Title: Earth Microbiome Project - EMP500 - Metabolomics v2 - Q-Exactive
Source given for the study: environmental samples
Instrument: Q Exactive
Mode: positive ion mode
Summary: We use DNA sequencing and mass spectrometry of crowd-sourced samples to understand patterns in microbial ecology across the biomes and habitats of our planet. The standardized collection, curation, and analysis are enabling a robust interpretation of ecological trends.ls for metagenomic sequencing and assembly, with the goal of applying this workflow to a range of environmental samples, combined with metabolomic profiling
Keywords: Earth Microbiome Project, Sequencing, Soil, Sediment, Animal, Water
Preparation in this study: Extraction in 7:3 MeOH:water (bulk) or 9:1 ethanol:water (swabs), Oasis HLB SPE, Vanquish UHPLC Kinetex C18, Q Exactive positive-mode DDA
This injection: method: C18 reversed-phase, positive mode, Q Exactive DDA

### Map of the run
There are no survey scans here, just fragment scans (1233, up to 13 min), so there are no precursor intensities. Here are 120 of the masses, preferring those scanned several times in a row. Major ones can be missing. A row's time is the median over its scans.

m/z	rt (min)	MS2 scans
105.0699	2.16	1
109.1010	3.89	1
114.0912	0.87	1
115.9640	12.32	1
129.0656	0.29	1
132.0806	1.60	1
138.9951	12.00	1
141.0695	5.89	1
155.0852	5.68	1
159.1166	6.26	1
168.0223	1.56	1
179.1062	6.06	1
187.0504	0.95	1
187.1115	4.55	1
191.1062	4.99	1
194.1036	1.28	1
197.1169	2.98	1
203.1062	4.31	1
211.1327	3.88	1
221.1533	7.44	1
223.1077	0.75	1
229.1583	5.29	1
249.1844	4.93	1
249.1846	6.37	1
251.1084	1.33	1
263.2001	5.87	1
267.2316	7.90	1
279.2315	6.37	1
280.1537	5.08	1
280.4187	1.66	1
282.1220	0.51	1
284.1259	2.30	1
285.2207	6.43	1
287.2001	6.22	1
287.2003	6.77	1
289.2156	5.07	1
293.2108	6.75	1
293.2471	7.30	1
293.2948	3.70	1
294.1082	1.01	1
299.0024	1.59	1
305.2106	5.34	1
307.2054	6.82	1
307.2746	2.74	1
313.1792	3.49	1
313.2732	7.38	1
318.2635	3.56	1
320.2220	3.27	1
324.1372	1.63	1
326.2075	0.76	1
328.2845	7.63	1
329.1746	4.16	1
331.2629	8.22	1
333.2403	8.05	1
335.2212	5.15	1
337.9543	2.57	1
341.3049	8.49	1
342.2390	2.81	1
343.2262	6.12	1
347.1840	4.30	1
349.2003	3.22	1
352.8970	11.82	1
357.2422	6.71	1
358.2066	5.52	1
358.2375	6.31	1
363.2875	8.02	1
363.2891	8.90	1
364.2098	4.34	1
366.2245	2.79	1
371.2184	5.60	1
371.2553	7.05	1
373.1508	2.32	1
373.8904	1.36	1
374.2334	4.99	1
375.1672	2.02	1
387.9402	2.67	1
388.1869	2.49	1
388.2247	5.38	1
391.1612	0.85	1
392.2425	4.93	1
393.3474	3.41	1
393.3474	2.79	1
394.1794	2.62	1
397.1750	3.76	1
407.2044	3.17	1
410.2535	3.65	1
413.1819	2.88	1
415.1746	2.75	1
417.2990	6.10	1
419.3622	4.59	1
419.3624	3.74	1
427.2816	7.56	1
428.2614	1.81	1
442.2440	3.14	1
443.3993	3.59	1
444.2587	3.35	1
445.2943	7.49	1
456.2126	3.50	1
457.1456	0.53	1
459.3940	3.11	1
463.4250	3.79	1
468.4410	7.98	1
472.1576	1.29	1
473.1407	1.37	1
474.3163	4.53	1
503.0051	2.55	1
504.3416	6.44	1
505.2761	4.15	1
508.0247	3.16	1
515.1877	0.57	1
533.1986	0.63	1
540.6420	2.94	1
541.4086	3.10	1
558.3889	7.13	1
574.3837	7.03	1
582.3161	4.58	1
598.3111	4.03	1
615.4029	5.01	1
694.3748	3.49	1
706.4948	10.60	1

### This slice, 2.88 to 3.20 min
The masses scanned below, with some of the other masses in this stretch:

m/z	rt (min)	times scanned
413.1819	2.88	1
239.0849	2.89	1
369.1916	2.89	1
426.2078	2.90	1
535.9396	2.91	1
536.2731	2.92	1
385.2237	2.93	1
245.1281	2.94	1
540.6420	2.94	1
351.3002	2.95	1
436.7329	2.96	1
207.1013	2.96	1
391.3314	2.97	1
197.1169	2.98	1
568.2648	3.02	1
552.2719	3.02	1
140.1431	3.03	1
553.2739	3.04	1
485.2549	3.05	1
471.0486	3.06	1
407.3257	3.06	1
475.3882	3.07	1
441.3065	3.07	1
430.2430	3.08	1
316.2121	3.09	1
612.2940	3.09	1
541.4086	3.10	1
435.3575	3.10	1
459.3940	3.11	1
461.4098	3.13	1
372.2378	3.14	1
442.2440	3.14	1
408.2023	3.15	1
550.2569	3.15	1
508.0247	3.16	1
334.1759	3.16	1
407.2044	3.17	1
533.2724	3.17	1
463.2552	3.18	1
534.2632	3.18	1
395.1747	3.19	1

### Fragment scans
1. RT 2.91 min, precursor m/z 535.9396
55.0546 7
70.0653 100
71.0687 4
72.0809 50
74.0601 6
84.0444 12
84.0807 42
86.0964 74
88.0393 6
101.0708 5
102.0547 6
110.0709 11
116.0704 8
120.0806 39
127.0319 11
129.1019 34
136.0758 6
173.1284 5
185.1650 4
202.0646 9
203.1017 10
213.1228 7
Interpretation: By mass alone: 173.1284 C8H17N2O2+, 136.0758 C8H10NO+, 129.1019 C6H13N2O+, 120.0806 C8H10N+, 116.0704 C5H10NO2+, 110.0709 C5H8N3+, 102.0547 C4H8NO2+, 88.0393 C3H6NO2+, 86.0964 C5H12N+, 84.0807 C5H10N+, 84.0444 C4H6NO+, 74.0601 C3H8NO+, 72.0809 C4H10N+, 70.0653 C4H8N+, 55.0546 C4H7+. Often a marker: 120.0806 (phenylalanine immonium), 84.0807 (lysine or pipecolate immonium), 70.0653 (proline immonium); isomers are possible. No formula scored well. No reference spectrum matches.

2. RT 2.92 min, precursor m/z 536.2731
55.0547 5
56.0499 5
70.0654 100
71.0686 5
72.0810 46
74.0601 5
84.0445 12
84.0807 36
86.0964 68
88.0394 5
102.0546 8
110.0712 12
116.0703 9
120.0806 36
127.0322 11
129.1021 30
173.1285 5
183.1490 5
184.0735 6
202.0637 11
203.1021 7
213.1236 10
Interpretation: By mass alone: 129.1021 C6H13N2O+, 120.0806 C8H10N+, 116.0703 C5H10NO2+, 110.0712 C5H8N3+, 102.0546 C4H8NO2+, 88.0394 C3H6NO2+, 86.0964 C5H12N+, 84.0807 C5H10N+, 84.0445 C4H6NO+, 74.0601 C3H8NO+, 72.0810 C4H10N+, 70.0654 C4H8N+, 55.0547 C4H7+. Often a marker: 120.0806 (phenylalanine immonium), 84.0807 (lysine or pipecolate immonium), 70.0654 (proline immonium); isomers are possible. No formula scored well. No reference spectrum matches.

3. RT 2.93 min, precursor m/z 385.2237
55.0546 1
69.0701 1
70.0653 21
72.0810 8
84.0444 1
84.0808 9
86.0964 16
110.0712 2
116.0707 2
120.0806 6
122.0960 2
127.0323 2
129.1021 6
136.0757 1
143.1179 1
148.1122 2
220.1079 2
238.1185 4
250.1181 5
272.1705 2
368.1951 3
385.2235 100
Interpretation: Ranked ion formulas (unconfirmed): C21H29N4O3+ 0.81. If right, neutral C21H28N4O3, [M+H]+. Assuming C21H29N4O3+: fragments: 250.1181 C12H16N3O3+, 238.1185 C11H16N3O3+, 220.1079 C11H14N3O2+, 148.1122 C10H14N+, 143.1179 C7H15N2O+, 136.0757 C8H10NO+, 129.1021 C6H13N2O+, 122.0960 C8H12N+, 120.0806 C8H10N+, 116.0707 C5H10NO2+, 110.0712 C5H8N3+, 86.0964 C5H12N+, 84.0808 C5H10N+, 84.0444 C4H6NO+, 72.0810 C4H10N+, 70.0653 C4H8N+, 69.0701 C5H9+, 55.0546 C4H7+. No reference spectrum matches.

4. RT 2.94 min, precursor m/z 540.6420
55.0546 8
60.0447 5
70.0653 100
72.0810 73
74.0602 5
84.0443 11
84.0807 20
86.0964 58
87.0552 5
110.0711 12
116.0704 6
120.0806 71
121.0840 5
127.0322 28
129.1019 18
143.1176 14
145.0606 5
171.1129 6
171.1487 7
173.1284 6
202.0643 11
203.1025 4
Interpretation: By mass alone: 173.1284 C8H17N2O2+, 171.1487 C9H19N2O+, 171.1129 C8H15N2O2+, 143.1176 C7H15N2O+, 129.1019 C6H13N2O+, 120.0806 C8H10N+, 116.0704 C5H10NO2+, 110.0711 C5H8N3+, 86.0964 C5H12N+, 84.0807 C5H10N+, 84.0443 C4H6NO+, 72.0810 C4H10N+, 70.0653 C4H8N+, 60.0447 C2H6NO+, 55.0546 C4H7+. Often a marker: 120.0806 (phenylalanine immonium), 84.0807 (lysine or pipecolate immonium), 70.0653 (proline immonium); isomers are possible. No formula scored well. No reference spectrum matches.

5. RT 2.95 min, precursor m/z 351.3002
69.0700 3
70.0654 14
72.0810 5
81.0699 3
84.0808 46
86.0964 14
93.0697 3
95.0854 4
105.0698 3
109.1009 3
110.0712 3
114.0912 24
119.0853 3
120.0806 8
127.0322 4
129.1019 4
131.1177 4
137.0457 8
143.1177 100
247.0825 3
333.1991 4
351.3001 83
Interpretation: Tentative composition C21H39N2O2+.
Peaks: 70.0654: C4H8N+; 72.0810: C4H10N+; 84.0808: C5H10N+; 86.0964: C5H12N+; 95.0854: C7H11+; 114.0912: C6H12NO+; 120.0806: C8H10N+; 129.1019: C6H13N2O+; 143.1177: C7H15N2O+; 351.3001: C21H39N2O2+ precursor

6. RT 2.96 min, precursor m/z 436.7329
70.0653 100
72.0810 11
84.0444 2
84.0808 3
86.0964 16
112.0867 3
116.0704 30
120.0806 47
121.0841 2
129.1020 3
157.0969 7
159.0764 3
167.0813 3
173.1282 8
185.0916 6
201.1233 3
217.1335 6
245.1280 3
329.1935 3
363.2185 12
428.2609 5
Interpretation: By mass alone: 173.1282 C8H17N2O2+, 157.0969 C7H13N2O2+, 120.0806 C8H10N+, 116.0704 C5H10NO2+, 86.0964 C5H12N+, 72.0810 C4H10N+, 70.0653 C4H8N+. Often a marker: 120.0806 (phenylalanine immonium), 86.0964 (leucine or isoleucine immonium), 70.0653 (proline immonium); isomers are possible. No formula scored well. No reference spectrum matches.

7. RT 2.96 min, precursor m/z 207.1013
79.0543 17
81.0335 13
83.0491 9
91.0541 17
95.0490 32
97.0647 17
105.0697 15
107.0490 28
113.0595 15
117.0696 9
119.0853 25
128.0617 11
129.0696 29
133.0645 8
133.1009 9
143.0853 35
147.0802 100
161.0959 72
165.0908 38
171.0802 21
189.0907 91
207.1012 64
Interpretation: Ion formula C12H15O3+; adduct and structure open.
Peaks: 79.0543: C6H7+; 81.0335: C5H5O+; 83.0491: C5H7O+; 91.0541: C7H7+; 95.0490: C6H7O+; 97.0647: C6H9O+; 105.0697: C8H9+; 107.0490: C7H7O+; 113.0595: C6H9O2+ loss of C6H6O; 117.0696: C9H9+ loss of C3H6O3; 119.0853: C9H11+ loss of C3H4O3; 128.0617: C10H8+•; 129.0696: C10H9+ loss of C2H6O3; 133.0645: C9H9O+ loss of C3H6O2; 133.1009: C10H13+ loss of C2H2O3; 143.0853: C11H11+ loss of CH2O2 + H2O; 147.0802: C10H11O+ loss of C2H4O2; 161.0959: C11H13O+ loss of CH2O2; 165.0908: C10H13O2+ loss of C2H2O; 171.0802: C12H11O+ loss of 2 H2O; 189.0907: C12H13O2+ loss of H2O; 207.1012: C12H15O3+ precursor

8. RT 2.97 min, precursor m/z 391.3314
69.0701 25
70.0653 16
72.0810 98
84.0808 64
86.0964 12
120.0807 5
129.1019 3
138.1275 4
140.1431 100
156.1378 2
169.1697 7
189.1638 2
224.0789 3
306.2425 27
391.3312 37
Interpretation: Ion formula C24H43N2O2+; adduct and structure open. Class: Prenol lipids.
Peaks: 69.0701: C5H9+; 70.0653: C4H8N+; 72.0810: C4H10N+; 84.0808: C5H10N+; 86.0964: C5H12N+; 120.0807: C8H10N+; 138.1275: C9H16N+; 140.1431: C9H18N+; 169.1697: C10H21N2+; 306.2425: C19H32NO2+ loss of C5H11N; 391.3312: C24H43N2O2+ precursor

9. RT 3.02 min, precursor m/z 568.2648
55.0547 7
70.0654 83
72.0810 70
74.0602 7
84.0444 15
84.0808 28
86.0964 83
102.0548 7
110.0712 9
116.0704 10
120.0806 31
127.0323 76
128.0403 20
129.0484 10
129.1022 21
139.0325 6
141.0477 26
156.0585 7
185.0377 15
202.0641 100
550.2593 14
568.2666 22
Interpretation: By mass alone: 129.1022 C6H13N2O+, 120.0806 C8H10N+, 116.0704 C5H10NO2+, 110.0712 C5H8N3+, 102.0548 C4H8NO2+, 86.0964 C5H12N+, 84.0808 C5H10N+, 84.0444 C4H6NO+, 74.0602 C3H8NO+, 72.0810 C4H10N+, 70.0654 C4H8N+, 55.0547 C4H7+. Often a marker: 120.0806 (phenylalanine immonium), 84.0808 (lysine or pipecolate immonium), 70.0654 (proline immonium); isomers are possible. No formula scored well. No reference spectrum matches.

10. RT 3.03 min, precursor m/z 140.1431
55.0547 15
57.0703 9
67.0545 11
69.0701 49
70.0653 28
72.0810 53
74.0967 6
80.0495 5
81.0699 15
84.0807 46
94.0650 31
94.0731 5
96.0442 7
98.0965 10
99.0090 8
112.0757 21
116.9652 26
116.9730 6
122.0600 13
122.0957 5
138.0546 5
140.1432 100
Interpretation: C9H18N+; most likely C9H17N as [M+H]+. No structure assigned.
Peaks: 55.0547: C4H7+ loss of C5H11N; 57.0703: C4H9+ loss of C5H9N; 67.0545: C5H7+ loss of C4H11N; 69.0701: C5H9+ loss of C4H9N; 70.0653: C4H8N+ loss of C5H10; 72.0810: C4H10N+ loss of C5H8; 74.0967: C4H12N+ loss of C5H6; 81.0699: C6H9+ loss of C3H9N; 84.0807: C5H10N+ loss of C4H8; 98.0965: C6H12N+ loss of C3H6; 140.1432: C9H18N+ precursor

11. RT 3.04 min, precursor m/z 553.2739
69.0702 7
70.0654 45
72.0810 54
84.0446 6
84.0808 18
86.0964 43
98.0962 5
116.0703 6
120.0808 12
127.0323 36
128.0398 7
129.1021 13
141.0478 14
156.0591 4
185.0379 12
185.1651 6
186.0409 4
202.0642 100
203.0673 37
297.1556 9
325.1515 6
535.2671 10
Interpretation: By mass alone: 129.1021 C6H13N2O+, 120.0808 C8H10N+, 116.0703 C5H10NO2+, 86.0964 C5H12N+, 84.0808 C5H10N+, 84.0446 C4H6NO+, 72.0810 C4H10N+, 70.0654 C4H8N+, 69.0702 C5H9+. Often a marker: 84.0808 (lysine or pipecolate immonium), 70.0654 (proline immonium); isomers are possible. No formula scored well. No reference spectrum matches.

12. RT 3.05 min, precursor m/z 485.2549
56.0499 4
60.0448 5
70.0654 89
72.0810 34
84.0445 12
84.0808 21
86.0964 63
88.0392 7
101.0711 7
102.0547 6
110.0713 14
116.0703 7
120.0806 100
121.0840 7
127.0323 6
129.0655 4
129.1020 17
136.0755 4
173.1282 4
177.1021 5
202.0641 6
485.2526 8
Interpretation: By mass alone: 129.1020 C6H13N2O+, 120.0806 C8H10N+, 116.0703 C5H10NO2+, 110.0713 C5H8N3+, 102.0547 C4H8NO2+, 101.0711 C4H9N2O+, 88.0392 C3H6NO2+, 86.0964 C5H12N+, 84.0808 C5H10N+, 84.0445 C4H6NO+, 72.0810 C4H10N+, 70.0654 C4H8N+, 60.0448 C2H6NO+. Often a marker: 120.0806 (phenylalanine immonium), 86.0964 (leucine or isoleucine immonium), 84.0808 (lysine or pipecolate immonium); isomers are possible. No formula scored well. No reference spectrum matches.

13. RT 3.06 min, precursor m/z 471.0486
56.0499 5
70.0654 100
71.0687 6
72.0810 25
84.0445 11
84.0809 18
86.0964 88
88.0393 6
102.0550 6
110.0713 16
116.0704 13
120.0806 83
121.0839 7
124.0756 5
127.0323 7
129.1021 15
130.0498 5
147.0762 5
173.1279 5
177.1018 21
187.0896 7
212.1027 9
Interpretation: By mass alone: 173.1279 C8H17N2O2+, 147.0762 C5H11N2O3+, 129.1021 C6H13N2O+, 120.0806 C8H10N+, 116.0704 C5H10NO2+, 110.0713 C5H8N3+, 102.0550 C4H8NO2+, 88.0393 C3H6NO2+, 86.0964 C5H12N+, 84.0809 C5H10N+, 84.0445 C4H6NO+, 72.0810 C4H10N+, 70.0654 C4H8N+. Often a marker: 120.0806 (phenylalanine immonium), 110.0713 (histidine immonium), 86.0964 (leucine or isoleucine immonium); isomers are possible. No formula scored well. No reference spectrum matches.

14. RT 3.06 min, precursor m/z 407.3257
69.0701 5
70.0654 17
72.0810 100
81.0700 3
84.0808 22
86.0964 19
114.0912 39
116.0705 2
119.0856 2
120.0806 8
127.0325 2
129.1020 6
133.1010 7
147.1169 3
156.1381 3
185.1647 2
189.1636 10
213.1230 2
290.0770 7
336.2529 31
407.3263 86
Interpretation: Tentative composition C24H43N2O3+.
Peaks: 69.0701: C5H9+; 70.0654: C4H8N+; 72.0810: C4H10N+; 84.0808: C5H10N+; 86.0964: C5H12N+; 114.0912: C6H12NO+; 120.0806: C8H10N+; 129.1020: C6H13N2O+; 133.1010: C10H13+; 189.1636: C14H21+; 336.2529: C20H34NO3+ loss of C4H9N; 407.3263: C24H43N2O3+ precursor

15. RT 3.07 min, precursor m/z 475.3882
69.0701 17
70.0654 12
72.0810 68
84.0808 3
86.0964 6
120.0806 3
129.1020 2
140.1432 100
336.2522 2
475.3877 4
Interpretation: Tentative composition C29H51N2O3+. This scan alone may not settle the call.
Peaks: 69.0701: C5H9+; 70.0654: C4H8N+; 72.0810: C4H10N+; 86.0964: C5H12N+; 140.1432: C9H18N+; 475.3877: C29H51N2O3+ precursor

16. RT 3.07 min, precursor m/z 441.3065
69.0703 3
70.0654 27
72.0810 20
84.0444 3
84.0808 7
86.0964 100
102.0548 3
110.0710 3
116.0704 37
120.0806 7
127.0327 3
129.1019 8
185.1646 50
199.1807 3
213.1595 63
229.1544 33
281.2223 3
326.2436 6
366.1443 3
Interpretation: C22H41N4O5+; most likely C22H40N4O5 as [M+H]+. No structure assigned.
Peaks: 70.0654: C4H8N+; 72.0810: C4H10N+; 84.0808: C5H10N+; 86.0964: C5H12N+; 116.0704: C5H10NO2+; 120.0806: C8H10N+; 129.1019: C6H13N2O+; 185.1646: C10H21N2O+; 213.1595: C11H21N2O2+; 229.1544: C11H21N2O3+; 326.2436: C17H32N3O3+

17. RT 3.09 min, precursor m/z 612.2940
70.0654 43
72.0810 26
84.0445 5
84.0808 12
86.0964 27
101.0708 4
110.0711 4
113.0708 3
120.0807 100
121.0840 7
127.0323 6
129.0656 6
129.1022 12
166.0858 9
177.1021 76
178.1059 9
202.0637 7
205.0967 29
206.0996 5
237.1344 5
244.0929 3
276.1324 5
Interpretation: By mass alone: 129.1022 C6H13N2O+, 129.0656 C5H9N2O2+, 120.0807 C8H10N+, 86.0964 C5H12N+, 84.0808 C5H10N+, 72.0810 C4H10N+, 70.0654 C4H8N+. Often a marker: 120.0807 (phenylalanine immonium), 70.0654 (proline immonium); isomers are possible. No formula scored well. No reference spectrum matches.

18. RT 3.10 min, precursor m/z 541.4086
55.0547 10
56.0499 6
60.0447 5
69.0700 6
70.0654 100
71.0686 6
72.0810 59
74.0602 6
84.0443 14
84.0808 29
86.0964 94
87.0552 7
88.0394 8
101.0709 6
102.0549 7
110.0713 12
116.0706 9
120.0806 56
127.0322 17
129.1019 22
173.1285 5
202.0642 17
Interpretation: By mass alone: 173.1285 C8H17N2O2+, 129.1019 C6H13N2O+, 120.0806 C8H10N+, 116.0706 C5H10NO2+, 110.0713 C5H8N3+, 102.0549 C4H8NO2+, 101.0709 C4H9N2O+, 88.0394 C3H6NO2+, 87.0552 C3H7N2O+, 86.0964 C5H12N+, 84.0808 C5H10N+, 84.0443 C4H6NO+, 74.0602 C3H8NO+, 72.0810 C4H10N+, 70.0654 C4H8N+, 69.0700 C5H9+, 60.0447 C2H6NO+, 56.0499 C3H6N+, 55.0547 C4H7+. Often a marker: 120.0806 (phenylalanine immonium), 84.0808 (lysine or pipecolate immonium), 70.0654 (proline immonium); isomers are possible. No formula scored well. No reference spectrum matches.

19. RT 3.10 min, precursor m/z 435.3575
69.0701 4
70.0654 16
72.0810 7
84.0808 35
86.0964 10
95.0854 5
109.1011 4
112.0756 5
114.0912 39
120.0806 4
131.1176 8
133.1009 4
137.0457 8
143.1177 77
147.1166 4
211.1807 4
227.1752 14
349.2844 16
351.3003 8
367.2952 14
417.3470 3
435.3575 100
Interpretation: Ion formula C26H47N2O3+; adduct and structure open.
Peaks: 69.0701: C5H9+; 70.0654: C4H8N+; 72.0810: C4H10N+; 84.0808: C5H10N+; 86.0964: C5H12N+; 95.0854: C7H11+; 109.1011: C8H13+; 112.0756: C6H10NO+; 114.0912: C6H12NO+; 120.0806: C8H10N+; 131.1176: C6H15N2O+; 133.1009: C10H13+; 143.1177: C7H15N2O+; 147.1166: C11H15+; 211.1807: C12H23N2O+; 227.1752: C12H23N2O2+; 349.2844: C21H37N2O2+ loss of C5H10O; 351.3003: C21H39N2O2+ loss of C5H8O; 367.2952: C21H39N2O3+ loss of C5H8; 417.3470: C26H45N2O2+ loss of H2O; 435.3575: C26H47N2O3+ precursor

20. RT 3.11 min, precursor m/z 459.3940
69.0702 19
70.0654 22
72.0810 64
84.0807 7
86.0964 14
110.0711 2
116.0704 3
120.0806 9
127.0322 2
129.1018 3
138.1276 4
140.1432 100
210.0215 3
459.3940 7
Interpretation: Ion formula C29H51N2O2+; adduct and structure open.
Peaks: 69.0702: C5H9+; 70.0654: C4H8N+; 72.0810: C4H10N+; 84.0807: C5H10N+; 86.0964: C5H12N+; 120.0806: C8H10N+; 140.1432: C9H18N+; 459.3940: C29H51N2O2+ precursor

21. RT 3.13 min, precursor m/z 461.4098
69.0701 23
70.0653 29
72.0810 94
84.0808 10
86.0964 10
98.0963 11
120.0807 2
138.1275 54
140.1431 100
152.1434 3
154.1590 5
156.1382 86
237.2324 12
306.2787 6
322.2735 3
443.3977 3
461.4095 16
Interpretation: C29H53N2O2+; most likely C29H52N2O2 as [M+H]+. No structure assigned.
Peaks: 69.0701: C5H9+; 70.0653: C4H8N+; 72.0810: C4H10N+; 84.0808: C5H10N+; 86.0964: C5H12N+; 98.0963: C6H12N+; 138.1275: C9H16N+; 140.1431: C9H18N+; 154.1590: C10H20N+; 156.1382: C9H18NO+; 237.2324: C15H29N2+; 306.2787: C20H36NO+; 461.4095: C29H53N2O2+ precursor

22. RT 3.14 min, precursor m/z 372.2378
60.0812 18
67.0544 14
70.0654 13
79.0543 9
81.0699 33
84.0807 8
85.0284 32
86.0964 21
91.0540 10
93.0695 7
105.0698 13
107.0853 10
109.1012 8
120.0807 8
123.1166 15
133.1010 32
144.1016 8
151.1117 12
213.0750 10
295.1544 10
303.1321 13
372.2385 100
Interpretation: acylcarnitine; CAR 12:2;O2; C19H33NO6; [M+H]+.
Peaks: 60.0812: C3H10N+; 67.0544: C5H7+; 70.0654: C4H8N+; 79.0543: C6H7+; 81.0699: C6H9+; 84.0807: C5H10N+; 85.0284: C4H5O2+; 86.0964: C5H12N+; 91.0540: C7H7+; 93.0695: C7H9+; 105.0698: C8H9+; 107.0853: C8H11+; 109.1012: C8H13+; 120.0807: C8H10N+; 123.1166: C9H15+; 133.1010: C10H13+; 144.1016: C7H14NO2+; 151.1117: C10H15O+; 213.0750: C10H13O5+; 295.1544: C16H23O5+; 372.2385: C19H34NO6+ precursor

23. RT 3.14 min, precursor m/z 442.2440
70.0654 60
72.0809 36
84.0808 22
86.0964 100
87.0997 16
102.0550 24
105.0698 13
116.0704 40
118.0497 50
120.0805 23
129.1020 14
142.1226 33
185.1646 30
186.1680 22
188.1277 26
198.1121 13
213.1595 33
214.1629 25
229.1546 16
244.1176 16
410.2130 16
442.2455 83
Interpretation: Ranked ion formulas (unconfirmed): C23H32N5O4+ 0.52. If right, neutral C23H31N5O4, [M+H]+. Assuming C23H32N5O4+: peaks explained: 229.1546 C11H21N2O3+, 213.1595 C11H21N2O2+, 198.1121 C10H16NO3+, 188.1277 C9H18NO3+, 185.1646 C10H21N2O+, 142.1226 C8H16NO+, 129.1020 C6H13N2O+, 120.0805 C8H10N+, 118.0497 C4H8NO3+, 116.0704 C5H10NO2+, 105.0698 C8H9+, 102.0550 C4H8NO2+, 86.0964 C5H12N+, 84.0808 C5H10N+, 72.0809 C4H10N+, 70.0654 C4H8N+. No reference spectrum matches.

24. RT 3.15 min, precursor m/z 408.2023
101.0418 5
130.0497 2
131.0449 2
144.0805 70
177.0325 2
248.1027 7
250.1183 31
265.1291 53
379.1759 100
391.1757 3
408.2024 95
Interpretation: Tentative composition C22H26N5O3+.
Peaks: 144.0805: C10H10N+; 248.1027: C12H14N3O3+; 250.1183: C12H16N3O3+; 265.1291: C12H17N4O3+; 379.1759: C21H23N4O3+ loss of CH3N; 408.2024: C22H26N5O3+ precursor

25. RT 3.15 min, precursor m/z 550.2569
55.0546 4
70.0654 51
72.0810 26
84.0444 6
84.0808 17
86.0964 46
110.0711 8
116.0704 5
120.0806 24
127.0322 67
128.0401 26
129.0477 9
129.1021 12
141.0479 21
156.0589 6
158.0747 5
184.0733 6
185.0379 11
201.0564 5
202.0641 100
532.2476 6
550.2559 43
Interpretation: By mass alone: 129.1021 C6H13N2O+, 120.0806 C8H10N+, 116.0704 C5H10NO2+, 110.0711 C5H8N3+, 86.0964 C5H12N+, 84.0808 C5H10N+, 84.0444 C4H6NO+, 72.0810 C4H10N+, 70.0654 C4H8N+. Often a marker: 120.0806 (phenylalanine immonium), 84.0808 (lysine or pipecolate immonium), 70.0654 (proline immonium); isomers are possible. Ranked ion formulas (unconfirmed): C27H40N3O7S+ 0.25. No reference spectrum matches.

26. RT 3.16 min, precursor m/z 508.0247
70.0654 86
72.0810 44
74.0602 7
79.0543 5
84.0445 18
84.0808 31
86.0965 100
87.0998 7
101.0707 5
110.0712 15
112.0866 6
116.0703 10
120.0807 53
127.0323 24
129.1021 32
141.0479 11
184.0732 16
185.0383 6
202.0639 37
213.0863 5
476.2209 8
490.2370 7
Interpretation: By mass alone: 129.1021 C6H13N2O+, 120.0807 C8H10N+, 116.0703 C5H10NO2+, 112.0866 C5H10N3+, 110.0712 C5H8N3+, 101.0707 C4H9N2O+, 86.0965 C5H12N+, 84.0808 C5H10N+, 84.0445 C4H6NO+, 79.0543 C6H7+, 74.0602 C3H8NO+, 72.0810 C4H10N+, 70.0654 C4H8N+. Often a marker: 120.0807 (phenylalanine immonium), 110.0712 (histidine immonium), 84.0808 (lysine or pipecolate immonium); isomers are possible. No formula scored well. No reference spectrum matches.

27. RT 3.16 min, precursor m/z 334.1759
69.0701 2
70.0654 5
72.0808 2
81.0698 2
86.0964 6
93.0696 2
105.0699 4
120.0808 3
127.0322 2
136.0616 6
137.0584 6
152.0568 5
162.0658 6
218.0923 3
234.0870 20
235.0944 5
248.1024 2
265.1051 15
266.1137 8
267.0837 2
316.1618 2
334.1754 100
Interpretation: Tentative composition C17H24N3O4+. This spectrum alone may not be enough to confirm it.
Peaks: 69.0701: C5H9+; 70.0654: C4H8N+; 72.0808: C4H10N+; 81.0698: C6H9+; 86.0964: C5H12N+; 93.0696: C7H9+; 105.0699: C8H9+; 120.0808: C8H10N+; 137.0584: C6H7N3O+•; 162.0658: C8H8N3O+; 218.0923: C11H12N3O2+; 234.0870: C11H12N3O3+; 235.0944: C11H13N3O3+•; 248.1024: C12H14N3O3+ loss of C5H10O; 265.1051: C12H15N3O4+•; 266.1137: C12H16N3O4+ loss of C5H8; 334.1754: C17H24N3O4+ precursor

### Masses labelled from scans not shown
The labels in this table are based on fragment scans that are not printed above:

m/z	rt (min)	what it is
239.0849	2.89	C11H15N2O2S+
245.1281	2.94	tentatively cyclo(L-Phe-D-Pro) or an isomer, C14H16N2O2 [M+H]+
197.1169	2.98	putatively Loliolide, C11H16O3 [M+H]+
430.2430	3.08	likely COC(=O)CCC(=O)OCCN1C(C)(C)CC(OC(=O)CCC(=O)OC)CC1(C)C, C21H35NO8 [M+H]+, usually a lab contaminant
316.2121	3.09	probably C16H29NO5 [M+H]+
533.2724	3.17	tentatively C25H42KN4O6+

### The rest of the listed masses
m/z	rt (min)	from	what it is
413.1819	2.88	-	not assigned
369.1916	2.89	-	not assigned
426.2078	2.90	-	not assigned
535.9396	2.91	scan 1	not assigned
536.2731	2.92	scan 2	not assigned
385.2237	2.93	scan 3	not assigned
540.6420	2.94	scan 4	not assigned
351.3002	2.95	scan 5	tentatively C21H39N2O2+
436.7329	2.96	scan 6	not assigned
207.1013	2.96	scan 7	C12H15O3+
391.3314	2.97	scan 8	C24H43N2O2+
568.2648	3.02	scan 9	not assigned
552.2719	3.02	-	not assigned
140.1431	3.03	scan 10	probably C9H17N [M+H]+
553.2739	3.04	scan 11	not assigned
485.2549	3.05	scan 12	not assigned
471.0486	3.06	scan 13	not assigned
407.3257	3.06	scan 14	tentatively C24H43N2O3+
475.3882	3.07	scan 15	tentatively C29H51N2O3+
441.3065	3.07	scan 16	probably C22H40N4O5 [M+H]+
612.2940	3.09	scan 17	not assigned
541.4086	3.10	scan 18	not assigned
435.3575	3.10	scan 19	C26H47N2O3+
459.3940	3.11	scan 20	C29H51N2O2+
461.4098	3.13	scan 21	probably C29H52N2O2 [M+H]+
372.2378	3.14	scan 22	CAR 12:2;O2, C19H33NO6 [M+H]+
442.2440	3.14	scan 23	not assigned
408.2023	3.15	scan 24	tentatively C22H26N5O3+
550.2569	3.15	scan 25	not assigned
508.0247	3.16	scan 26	not assigned
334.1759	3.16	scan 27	tentatively C17H24N3O4+
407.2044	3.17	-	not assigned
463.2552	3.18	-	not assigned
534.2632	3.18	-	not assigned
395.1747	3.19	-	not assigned